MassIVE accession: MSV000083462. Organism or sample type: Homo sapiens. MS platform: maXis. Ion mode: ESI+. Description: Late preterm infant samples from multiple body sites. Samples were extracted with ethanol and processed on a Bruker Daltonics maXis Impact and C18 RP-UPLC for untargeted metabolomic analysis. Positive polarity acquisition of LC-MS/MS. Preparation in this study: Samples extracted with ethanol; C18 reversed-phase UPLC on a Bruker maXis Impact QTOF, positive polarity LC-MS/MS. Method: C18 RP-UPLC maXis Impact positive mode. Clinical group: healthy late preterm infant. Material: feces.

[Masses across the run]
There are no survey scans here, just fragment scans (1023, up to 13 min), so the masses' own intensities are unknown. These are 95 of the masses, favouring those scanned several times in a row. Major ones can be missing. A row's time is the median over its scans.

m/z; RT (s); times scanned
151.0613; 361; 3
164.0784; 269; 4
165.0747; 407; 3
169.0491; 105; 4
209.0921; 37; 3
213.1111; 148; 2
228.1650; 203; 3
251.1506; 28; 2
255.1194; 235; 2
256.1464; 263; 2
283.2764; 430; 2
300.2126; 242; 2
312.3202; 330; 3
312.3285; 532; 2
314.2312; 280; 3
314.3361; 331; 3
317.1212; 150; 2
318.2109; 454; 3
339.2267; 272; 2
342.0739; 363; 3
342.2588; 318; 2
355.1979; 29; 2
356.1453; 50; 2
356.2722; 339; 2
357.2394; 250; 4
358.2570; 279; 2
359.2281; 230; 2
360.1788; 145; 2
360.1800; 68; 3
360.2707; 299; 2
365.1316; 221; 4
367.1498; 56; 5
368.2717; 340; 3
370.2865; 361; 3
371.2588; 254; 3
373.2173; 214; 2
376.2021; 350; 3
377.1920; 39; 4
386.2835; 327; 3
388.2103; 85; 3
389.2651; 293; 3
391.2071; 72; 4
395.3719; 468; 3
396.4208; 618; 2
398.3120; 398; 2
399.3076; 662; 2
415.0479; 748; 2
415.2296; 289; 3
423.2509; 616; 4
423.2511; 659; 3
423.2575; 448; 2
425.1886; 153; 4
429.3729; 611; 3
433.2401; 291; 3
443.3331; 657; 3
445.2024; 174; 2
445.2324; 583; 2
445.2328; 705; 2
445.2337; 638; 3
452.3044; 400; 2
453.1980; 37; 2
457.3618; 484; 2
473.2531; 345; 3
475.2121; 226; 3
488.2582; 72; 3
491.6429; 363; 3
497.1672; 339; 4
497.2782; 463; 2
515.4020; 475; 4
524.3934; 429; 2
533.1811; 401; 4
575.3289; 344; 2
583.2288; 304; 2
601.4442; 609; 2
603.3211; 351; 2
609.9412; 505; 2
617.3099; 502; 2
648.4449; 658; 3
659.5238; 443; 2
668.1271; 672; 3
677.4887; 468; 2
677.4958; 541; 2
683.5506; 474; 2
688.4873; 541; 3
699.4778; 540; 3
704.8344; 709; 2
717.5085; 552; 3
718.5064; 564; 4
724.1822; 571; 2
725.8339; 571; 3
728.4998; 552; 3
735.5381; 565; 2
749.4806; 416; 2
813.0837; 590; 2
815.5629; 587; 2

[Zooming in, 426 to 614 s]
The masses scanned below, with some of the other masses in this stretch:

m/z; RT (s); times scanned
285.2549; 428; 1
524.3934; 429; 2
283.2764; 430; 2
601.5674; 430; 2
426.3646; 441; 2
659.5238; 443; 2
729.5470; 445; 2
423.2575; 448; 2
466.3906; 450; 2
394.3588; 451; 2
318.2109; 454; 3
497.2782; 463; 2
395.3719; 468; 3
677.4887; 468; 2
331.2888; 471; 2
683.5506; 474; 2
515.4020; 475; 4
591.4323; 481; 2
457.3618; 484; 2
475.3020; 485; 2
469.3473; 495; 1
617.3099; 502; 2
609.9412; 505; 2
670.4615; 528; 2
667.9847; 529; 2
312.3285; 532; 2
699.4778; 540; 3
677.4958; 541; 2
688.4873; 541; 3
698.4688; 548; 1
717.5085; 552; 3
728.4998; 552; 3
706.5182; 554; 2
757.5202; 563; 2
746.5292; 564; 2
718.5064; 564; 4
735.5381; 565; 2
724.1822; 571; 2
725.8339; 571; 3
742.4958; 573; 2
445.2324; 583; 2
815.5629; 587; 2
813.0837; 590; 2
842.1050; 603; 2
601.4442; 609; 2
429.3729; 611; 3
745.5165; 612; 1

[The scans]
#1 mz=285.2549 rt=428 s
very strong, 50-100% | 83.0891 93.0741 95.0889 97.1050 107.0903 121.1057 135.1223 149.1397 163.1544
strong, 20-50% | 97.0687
No formula scored well. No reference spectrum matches.

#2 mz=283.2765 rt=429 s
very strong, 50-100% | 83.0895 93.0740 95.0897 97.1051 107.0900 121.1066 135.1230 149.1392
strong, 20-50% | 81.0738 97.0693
No formula scored well. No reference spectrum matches.

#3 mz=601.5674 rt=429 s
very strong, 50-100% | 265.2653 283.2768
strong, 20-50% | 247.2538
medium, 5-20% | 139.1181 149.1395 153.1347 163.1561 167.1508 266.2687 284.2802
Low-mass fragments fit 163.1561 C6H19N4O+, 149.1395 C5H17N4O+. No formula scored well. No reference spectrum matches.

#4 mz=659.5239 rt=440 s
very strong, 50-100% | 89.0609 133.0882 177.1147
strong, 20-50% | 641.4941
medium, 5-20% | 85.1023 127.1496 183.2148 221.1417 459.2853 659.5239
Low-mass fragments fit 127.1496 C9H19+, 89.0609 C4H9O2+, 85.1023 C6H13+. No formula scored well. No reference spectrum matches.

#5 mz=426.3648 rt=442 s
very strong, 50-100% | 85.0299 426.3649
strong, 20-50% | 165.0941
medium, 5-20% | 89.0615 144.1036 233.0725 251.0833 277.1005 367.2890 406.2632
Neutral losses: C3H9N to 367.2890. Low-mass fragments fit 85.0299 C4H5O2+. No formula scored well. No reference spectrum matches.

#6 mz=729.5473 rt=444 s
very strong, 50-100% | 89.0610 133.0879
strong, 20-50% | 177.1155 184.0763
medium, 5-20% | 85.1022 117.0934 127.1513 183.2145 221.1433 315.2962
Low-mass fragments fit 89.0610 C4H9O2+, 85.1022 C6H13+. No formula scored well. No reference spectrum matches.

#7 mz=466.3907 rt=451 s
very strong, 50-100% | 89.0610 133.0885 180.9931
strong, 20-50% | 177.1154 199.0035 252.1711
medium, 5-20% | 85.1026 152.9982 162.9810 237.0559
Low-mass fragments fit 89.0610 C4H9O2+, 85.1026 C6H13+. No formula scored well. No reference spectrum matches.

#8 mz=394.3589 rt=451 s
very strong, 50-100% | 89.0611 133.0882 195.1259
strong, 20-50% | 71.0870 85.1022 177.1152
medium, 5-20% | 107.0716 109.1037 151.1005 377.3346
Low-mass fragments fit 89.0611 C4H9O2+, 85.1022 C6H13+, 71.0870 C5H11+. No formula scored well. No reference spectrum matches.

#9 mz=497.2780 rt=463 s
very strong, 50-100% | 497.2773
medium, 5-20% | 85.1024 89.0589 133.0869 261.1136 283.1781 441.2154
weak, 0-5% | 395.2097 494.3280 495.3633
Neutral losses: C4H8 to 441.2154. Ion formula probably C24H42NaO9+. A better scan would help confirm this.

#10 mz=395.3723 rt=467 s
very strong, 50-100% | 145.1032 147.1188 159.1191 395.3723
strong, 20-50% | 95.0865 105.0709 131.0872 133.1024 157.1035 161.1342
Low-mass fragments fit 95.0865 C7H11+. No formula scored well. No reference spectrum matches.

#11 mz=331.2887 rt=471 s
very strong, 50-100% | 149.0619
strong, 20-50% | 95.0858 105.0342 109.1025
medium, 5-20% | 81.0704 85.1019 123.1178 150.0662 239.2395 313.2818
Ion formula probably C19H39O4+. A better scan would help confirm this.

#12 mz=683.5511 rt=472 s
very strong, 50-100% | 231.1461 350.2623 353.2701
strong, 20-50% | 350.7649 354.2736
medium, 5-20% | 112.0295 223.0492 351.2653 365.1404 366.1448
Ion formula probably C38H76NaO8+. A better scan would help confirm this.

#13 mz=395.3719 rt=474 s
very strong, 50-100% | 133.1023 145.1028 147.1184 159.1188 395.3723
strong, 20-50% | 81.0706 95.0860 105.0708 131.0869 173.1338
Low-mass fragments fit 95.0860 C7H11+, 81.0706 C6H9+. No formula scored well. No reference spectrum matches.

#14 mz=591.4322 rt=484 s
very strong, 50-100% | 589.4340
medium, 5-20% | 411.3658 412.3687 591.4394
Neutral losses: C6H12O6 to 411.3658. Ion formula probably C35H59O7+. A better scan would help confirm this. Some main peaks are unassigned, so the spectrum may be mixed.

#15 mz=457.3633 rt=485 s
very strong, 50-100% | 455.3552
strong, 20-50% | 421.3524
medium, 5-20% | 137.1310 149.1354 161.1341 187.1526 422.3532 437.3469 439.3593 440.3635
Ion formula probably C30H47O3+. What was isolated is the M+2 isotope of that ion.

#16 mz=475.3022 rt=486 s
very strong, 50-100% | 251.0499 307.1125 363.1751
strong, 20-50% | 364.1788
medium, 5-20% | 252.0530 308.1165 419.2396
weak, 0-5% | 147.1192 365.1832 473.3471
Neutral losses: C4H8 to 419.2396. Likely formula C28H43O4P ([M+H]+, ion C28H44O4P+).

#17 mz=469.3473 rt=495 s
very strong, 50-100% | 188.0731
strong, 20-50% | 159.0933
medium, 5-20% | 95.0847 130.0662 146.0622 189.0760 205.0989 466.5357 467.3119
Ion formula probably C29H45N2O3+. A better scan would help confirm this. Some main peaks are unassigned, so the spectrum may be mixed.

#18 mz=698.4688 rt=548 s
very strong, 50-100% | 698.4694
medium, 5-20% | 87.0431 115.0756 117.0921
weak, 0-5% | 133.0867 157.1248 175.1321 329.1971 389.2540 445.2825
Likely formula C38H68NO8P ([M+H]+, ion C38H69NO8P+). A better scan would help confirm this.

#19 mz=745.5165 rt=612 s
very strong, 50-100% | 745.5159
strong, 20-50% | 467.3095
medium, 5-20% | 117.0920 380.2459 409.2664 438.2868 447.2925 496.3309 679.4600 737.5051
No formula scored well. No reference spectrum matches.

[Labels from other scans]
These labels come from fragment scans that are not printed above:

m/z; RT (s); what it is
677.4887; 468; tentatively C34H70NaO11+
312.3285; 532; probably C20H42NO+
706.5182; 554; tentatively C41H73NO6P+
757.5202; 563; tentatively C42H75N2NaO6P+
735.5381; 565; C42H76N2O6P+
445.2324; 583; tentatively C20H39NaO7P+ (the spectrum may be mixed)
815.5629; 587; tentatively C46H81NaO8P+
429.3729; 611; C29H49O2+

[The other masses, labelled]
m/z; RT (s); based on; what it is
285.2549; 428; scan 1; unknown
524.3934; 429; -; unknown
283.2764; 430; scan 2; unknown
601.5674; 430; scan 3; unknown
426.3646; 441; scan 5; unknown
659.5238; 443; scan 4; unknown
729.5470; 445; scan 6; unknown
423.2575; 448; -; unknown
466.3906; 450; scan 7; unknown
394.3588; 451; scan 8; unknown
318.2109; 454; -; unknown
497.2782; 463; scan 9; tentatively C24H42NaO9+
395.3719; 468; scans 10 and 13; unknown
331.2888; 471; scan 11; tentatively C19H39O4+
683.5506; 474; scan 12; tentatively C38H76NaO8+
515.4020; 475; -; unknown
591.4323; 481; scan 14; tentatively C35H59O7+ (the spectrum may be mixed)
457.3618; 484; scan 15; perhaps an isotope peak of C30H47O3+
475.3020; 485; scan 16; probably C28H43O4P [M+H]+
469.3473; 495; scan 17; tentatively C29H45N2O3+ (the spectrum may be mixed)
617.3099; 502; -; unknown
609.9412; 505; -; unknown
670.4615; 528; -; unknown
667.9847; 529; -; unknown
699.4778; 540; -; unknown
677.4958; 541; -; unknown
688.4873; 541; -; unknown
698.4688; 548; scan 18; probably C38H68NO8P [M+H]+
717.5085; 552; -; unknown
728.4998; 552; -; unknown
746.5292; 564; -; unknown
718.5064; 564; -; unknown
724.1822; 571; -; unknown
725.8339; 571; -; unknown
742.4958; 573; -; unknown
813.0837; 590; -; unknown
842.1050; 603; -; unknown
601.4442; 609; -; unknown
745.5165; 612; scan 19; unknown